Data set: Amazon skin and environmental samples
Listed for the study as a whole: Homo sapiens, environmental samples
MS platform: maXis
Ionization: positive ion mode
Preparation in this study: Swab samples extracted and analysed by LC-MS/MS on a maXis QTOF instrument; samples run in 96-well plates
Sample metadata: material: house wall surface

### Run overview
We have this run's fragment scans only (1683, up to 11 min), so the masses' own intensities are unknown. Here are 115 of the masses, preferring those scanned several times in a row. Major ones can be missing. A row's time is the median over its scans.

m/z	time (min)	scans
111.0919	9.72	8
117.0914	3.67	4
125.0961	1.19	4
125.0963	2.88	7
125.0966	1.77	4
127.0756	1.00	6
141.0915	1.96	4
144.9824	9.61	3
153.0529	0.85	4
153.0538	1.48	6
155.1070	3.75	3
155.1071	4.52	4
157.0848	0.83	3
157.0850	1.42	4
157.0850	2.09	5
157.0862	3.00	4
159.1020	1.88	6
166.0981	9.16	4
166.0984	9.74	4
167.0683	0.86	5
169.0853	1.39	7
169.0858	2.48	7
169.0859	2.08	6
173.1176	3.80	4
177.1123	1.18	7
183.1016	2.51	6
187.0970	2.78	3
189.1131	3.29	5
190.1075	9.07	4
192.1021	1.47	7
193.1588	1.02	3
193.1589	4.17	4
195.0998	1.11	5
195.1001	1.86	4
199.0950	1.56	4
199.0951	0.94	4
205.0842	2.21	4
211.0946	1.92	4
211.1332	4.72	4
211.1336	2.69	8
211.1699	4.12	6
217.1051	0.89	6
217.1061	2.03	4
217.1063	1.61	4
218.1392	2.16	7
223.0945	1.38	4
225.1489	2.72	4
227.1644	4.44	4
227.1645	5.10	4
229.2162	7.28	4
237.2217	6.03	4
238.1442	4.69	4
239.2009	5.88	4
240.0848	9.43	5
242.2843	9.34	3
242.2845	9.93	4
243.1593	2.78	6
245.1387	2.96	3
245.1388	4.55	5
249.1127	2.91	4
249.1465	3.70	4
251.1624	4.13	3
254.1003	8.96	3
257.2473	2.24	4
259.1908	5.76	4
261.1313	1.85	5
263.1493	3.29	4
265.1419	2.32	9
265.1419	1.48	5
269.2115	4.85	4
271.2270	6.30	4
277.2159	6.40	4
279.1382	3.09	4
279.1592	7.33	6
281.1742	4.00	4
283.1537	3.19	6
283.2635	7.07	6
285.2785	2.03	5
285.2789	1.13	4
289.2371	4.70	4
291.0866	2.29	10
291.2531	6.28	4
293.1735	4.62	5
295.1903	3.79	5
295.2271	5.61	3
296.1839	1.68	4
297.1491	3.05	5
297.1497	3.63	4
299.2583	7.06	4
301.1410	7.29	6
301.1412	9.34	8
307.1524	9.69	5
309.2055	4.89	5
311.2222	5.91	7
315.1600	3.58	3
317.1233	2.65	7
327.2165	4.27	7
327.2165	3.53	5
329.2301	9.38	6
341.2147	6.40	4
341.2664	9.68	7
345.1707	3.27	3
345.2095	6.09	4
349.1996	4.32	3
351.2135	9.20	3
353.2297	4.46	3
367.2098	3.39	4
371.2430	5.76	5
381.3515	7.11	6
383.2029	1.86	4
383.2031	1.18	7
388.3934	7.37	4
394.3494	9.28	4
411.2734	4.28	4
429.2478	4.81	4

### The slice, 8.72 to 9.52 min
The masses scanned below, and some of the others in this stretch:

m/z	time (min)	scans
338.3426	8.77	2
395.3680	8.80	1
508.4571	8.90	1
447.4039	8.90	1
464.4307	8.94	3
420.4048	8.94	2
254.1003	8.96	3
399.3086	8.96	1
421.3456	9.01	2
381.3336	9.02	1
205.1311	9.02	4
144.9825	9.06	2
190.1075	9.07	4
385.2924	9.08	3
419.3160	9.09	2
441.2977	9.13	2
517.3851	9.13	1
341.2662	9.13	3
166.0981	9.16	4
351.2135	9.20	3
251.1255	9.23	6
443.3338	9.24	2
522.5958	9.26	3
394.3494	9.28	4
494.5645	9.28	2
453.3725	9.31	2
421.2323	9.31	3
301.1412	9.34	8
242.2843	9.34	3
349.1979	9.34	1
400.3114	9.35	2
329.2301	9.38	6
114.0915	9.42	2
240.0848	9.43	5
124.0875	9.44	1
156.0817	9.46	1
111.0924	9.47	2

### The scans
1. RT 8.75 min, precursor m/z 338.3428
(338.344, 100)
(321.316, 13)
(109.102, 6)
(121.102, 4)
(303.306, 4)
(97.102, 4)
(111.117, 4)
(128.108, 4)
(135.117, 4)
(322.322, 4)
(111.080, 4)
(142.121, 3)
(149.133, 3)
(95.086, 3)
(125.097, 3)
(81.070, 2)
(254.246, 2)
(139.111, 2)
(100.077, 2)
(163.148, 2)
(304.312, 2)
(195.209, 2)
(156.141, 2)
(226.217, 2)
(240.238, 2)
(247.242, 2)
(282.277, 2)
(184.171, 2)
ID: Level 3: C22H43NO | [M+H]+ | FA 22:1 amide or isomer. Double-bond position and branching are not determined. Compound class: fatty acid amide.

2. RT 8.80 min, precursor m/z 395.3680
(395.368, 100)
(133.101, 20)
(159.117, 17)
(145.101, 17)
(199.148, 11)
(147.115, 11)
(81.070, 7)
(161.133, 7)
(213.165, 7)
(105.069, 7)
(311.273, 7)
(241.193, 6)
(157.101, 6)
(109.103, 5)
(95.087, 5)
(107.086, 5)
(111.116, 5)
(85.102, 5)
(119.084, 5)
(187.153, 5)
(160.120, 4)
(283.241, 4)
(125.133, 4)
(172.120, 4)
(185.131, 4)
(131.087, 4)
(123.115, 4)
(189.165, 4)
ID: Assigned product ions: 199.148 C15H19+, 161.133 C12H17+, 159.117 C12H15+, 145.101 C11H13+, 133.101 C10H13+, 81.070 C6H9+. Ion formula C29H47+; adduct and structure open. Estimated probability 0.94. Class: Steroids and steroid derivatives.
Ranked candidates for C29H46 [M+H]+:
CCC(C=CC(C)C1CCC2C3CC=C4CC=CCC4(C)C3CCC12C)C(C)C: 0.10
none of these: 0.90

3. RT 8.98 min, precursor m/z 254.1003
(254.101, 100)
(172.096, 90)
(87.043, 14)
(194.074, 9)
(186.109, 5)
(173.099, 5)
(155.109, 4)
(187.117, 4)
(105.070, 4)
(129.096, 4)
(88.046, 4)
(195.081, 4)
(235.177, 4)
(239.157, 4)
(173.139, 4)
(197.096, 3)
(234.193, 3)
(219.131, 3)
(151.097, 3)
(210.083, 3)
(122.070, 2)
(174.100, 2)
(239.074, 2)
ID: Likely formula C10H17NO5 ([M+Na]+, ion C10H17NNaO5+). Estimated probability 0.72. Class: Carboxylic acids and derivatives. This scan alone may not settle the call.
Ranked candidates for C10H17NO5 [M+Na]+:
2-[acetyl(2-acetyloxyethyl)amino]ethyl acetate, CC(=O)OCCN(CCOC(C)=O)C(C)=O: 0.28
CC(=O)OC1CN2CCC(O)C2C(O)C1O: 0.05
(2-acetamido-3-acetyloxy-2-methylpropyl) acetate, CC(=O)NC(C)(COC(C)=O)COC(C)=O: 0.04
CC(=O)OC1CCN2CC(O)C(O)C(O)C12: 0.03
none of these: 0.60

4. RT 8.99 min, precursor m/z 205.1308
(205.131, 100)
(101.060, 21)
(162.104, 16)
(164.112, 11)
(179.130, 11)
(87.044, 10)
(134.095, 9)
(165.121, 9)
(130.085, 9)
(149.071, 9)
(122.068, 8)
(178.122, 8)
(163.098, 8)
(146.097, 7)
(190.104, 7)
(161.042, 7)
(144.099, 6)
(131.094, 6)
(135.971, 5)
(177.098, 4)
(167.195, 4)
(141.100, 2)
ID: No confident match or formula.

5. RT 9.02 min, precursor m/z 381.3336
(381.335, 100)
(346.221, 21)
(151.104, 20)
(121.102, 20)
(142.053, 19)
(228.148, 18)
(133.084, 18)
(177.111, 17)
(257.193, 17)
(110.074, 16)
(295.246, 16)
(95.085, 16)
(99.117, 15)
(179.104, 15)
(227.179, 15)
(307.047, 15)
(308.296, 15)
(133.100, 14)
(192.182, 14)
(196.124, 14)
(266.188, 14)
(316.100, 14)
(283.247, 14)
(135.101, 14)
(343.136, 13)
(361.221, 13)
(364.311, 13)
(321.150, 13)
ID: Tentative composition C22H46NaO3+. Another ion of the same compound would help confirm this. Some main peaks are unassigned, so the spectrum may be mixed.

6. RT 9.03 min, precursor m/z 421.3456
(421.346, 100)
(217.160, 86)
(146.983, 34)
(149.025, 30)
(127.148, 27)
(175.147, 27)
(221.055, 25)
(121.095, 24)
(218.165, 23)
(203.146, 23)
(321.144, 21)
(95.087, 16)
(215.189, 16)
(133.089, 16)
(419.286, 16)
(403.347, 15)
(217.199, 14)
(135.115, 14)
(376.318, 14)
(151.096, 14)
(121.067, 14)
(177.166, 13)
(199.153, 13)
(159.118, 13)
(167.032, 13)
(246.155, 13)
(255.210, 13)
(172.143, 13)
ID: Tentative composition C30H45O+. This scan alone may not settle the call. Some main peaks are unassigned, so the spectrum may be mixed.

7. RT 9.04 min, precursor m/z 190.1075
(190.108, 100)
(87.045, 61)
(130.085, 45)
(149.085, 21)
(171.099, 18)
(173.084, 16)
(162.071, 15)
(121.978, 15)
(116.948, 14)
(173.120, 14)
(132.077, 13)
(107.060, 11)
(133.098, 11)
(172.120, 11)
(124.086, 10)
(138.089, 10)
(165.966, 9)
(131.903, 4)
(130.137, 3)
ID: Peaks explained: 130.085 C6H12NO2+, 87.045 C4H7O2+. Tentative composition C8H16NO4+.

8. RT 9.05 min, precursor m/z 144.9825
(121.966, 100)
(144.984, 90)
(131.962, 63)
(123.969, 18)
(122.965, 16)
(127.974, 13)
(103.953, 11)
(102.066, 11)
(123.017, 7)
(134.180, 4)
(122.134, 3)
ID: Reads as inorganic or metal-containing ion. Estimated probability 0.80.

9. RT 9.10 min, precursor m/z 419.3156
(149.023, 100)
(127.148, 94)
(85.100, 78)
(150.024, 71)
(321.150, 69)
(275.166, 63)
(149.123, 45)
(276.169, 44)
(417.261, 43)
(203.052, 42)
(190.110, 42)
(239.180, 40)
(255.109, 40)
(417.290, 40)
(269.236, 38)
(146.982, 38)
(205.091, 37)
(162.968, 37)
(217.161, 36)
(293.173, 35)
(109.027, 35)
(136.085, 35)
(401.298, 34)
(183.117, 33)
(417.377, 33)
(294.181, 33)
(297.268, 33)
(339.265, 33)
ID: Peaks explained: 293.173 C17H25O4+, 183.117 C14H15+, 149.023 C8H5O3+, 127.148 C9H19+, 109.027 C6H5O2+, 85.100 C6H13+. Tentative composition C26H43O4+. Some main peaks are unassigned, so the spectrum may be mixed.

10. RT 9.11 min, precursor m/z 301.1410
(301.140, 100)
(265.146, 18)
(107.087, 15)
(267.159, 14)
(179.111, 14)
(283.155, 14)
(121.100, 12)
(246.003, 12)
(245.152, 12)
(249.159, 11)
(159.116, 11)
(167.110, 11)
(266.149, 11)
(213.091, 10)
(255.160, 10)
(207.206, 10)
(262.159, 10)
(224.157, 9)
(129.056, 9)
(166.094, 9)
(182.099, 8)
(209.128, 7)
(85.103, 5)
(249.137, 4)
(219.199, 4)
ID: Tentative composition C16H22NaO4+. This scan alone may not settle the call.

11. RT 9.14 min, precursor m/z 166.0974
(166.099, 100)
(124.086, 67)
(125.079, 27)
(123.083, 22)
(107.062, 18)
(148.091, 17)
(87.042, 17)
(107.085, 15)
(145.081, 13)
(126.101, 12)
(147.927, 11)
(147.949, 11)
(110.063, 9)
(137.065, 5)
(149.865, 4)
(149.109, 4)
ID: Ion formula C8H12N3O+; adduct and structure open. This scan alone may not settle the call.

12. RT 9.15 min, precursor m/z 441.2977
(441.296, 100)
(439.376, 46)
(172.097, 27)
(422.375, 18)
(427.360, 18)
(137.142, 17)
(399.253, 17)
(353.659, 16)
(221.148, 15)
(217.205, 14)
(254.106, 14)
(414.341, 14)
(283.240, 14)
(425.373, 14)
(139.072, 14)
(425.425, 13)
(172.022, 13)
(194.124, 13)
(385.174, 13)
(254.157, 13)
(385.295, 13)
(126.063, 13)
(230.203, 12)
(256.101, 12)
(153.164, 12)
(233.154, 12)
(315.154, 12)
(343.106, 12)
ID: Tentative composition C26H42NaO4+. This scan alone may not settle the call. Some main peaks are unassigned, so the spectrum may be mixed.

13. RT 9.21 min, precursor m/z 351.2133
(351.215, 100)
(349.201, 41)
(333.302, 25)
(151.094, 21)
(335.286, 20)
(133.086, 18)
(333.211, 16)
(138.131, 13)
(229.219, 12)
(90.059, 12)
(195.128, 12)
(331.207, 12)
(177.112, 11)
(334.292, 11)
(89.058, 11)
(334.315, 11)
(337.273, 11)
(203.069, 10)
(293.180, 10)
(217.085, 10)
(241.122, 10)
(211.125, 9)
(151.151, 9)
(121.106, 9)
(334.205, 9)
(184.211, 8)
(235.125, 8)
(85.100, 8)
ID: Precursor loses HF to 331.207. Low-mass fragments fit 133.086 C6H13O3+.

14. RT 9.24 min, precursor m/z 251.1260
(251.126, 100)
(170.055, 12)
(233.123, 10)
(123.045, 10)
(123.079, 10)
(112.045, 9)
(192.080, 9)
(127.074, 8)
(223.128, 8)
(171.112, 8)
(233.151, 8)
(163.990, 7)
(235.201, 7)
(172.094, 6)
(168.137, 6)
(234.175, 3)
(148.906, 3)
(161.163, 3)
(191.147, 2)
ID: Fragment formulas: 127.074 C5H12NaO2+, 123.079 C6H12NaO+. Tentative composition C12H20NaO4+.

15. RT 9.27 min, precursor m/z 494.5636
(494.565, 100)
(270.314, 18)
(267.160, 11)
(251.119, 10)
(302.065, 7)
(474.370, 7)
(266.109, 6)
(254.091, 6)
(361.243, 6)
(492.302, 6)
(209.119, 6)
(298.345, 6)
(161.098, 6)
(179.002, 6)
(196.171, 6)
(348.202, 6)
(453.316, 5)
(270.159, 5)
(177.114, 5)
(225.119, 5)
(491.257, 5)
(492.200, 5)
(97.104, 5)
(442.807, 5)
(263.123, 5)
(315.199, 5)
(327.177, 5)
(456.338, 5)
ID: Tentative composition C34H72N+. This scan alone may not settle the call.

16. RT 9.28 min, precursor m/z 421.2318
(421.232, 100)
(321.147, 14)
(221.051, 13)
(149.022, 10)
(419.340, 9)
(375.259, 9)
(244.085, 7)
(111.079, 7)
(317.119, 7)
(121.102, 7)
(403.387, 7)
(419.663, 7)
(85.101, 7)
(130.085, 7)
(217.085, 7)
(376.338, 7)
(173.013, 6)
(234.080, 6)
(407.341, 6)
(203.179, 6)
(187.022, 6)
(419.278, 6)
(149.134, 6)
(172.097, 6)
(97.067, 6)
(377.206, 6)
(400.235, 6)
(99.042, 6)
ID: Tentative composition C18H39NaO7P+. This scan alone may not settle the call.

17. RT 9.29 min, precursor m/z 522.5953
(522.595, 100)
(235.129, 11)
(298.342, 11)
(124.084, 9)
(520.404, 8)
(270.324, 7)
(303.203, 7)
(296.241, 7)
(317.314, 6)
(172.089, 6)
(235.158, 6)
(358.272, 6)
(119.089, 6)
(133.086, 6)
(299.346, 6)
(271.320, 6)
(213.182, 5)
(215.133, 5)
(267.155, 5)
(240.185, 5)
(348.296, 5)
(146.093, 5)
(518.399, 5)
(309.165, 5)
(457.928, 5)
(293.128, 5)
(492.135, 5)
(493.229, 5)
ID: Tentative composition C36H76N+. This scan alone may not settle the call.

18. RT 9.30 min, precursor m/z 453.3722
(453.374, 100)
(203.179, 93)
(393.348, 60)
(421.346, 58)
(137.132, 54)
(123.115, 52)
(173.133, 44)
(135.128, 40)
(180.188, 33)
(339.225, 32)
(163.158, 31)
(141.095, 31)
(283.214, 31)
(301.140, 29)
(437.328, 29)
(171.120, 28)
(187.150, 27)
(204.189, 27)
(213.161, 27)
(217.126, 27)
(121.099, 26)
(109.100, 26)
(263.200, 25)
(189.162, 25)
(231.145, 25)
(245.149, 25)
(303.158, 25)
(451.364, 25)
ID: Assigned ions: 421.346 C30H45O+, 263.200 C17H27O2+, 203.179 C15H23+, 173.133 C13H17+, 137.132 C10H17+, 109.100 C8H13+. Tentative composition C31H49O2+. Some main peaks are unassigned, so the spectrum may be mixed.

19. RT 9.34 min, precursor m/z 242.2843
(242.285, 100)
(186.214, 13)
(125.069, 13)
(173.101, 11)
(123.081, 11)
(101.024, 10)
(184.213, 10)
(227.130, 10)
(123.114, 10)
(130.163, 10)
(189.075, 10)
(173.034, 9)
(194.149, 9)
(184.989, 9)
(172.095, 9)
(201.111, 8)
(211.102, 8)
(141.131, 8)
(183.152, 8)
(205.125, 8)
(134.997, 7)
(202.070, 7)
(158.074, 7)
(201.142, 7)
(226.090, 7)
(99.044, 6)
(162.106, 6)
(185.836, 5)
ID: Tentative composition C16H36N+.

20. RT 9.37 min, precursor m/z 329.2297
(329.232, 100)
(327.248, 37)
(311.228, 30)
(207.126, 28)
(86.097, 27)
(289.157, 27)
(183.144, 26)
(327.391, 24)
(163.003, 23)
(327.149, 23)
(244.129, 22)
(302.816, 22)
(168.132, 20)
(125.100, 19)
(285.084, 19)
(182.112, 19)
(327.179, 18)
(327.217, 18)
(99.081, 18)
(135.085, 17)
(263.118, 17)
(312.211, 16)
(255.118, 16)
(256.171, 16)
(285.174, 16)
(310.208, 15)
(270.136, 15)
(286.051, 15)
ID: Low-mass fragments fit 99.081 C6H11O+, 86.097 C5H12N+.

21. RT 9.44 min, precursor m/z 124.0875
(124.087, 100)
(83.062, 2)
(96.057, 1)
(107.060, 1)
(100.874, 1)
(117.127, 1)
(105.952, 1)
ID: Ion formula C6H10N3+; adduct and structure open. This scan alone may not settle the call.

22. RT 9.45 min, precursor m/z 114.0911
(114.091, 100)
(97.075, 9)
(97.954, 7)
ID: Ion formula C6H12NO+; adduct and structure open. This scan alone may not settle the call.

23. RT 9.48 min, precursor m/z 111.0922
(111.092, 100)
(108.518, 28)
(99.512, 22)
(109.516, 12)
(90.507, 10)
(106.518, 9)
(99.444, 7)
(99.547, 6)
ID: Tentative composition C6H11N2+. This scan alone may not settle the call.

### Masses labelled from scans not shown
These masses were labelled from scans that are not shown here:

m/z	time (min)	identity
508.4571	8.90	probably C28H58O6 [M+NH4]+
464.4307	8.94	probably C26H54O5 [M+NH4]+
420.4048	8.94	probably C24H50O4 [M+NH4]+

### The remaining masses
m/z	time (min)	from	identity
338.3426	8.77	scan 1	tentatively FA 22:1 amide or an isomer, C22H43NO [M+H]+, usually a lab contaminant
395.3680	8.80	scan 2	C29H47+
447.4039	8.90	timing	probably [M+H]+ of the molecule that gives 464.4307 (C26H54O5)
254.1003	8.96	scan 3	probably C10H17NO5 [M+Na]+
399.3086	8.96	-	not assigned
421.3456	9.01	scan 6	tentatively C30H45O+ (the spectrum may be mixed)
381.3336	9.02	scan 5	tentatively C22H46NaO3+ (the spectrum may be mixed)
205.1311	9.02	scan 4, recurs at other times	not assigned (perhaps background, or a peak's tail)
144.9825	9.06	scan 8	probably an inorganic or metal-containing ion
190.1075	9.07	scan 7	tentatively C8H16NO4+
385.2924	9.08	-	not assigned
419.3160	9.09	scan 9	tentatively C26H43O4+ (the spectrum may be mixed)
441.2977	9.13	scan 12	tentatively C26H42NaO4+ (the spectrum may be mixed)
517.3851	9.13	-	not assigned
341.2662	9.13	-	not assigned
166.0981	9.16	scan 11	probably C8H12N3O+
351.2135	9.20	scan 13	not assigned
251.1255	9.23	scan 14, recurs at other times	tentatively C12H20NaO4+ (perhaps background, or a peak's tail)
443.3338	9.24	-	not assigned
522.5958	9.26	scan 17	tentatively C36H76N+
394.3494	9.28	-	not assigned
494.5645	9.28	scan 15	tentatively C34H72N+
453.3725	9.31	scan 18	tentatively C31H49O2+ (the spectrum may be mixed)
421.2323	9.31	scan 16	tentatively C18H39NaO7P+
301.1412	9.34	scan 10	tentatively C16H22NaO4+
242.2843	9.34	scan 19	tentatively C16H36N+
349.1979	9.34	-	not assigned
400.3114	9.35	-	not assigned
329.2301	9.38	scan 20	not assigned
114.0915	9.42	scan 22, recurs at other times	probably C6H12NO+ (perhaps background, or a peak's tail)
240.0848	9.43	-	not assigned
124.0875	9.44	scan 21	probably C6H10N3+
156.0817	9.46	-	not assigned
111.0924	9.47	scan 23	tentatively C6H11N2+

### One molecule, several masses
- At 8.94 min, 2 masses probably come from one molecule, C26H54O5: 464.4307 [M+NH4]+ and 447.4039 [M+H]+.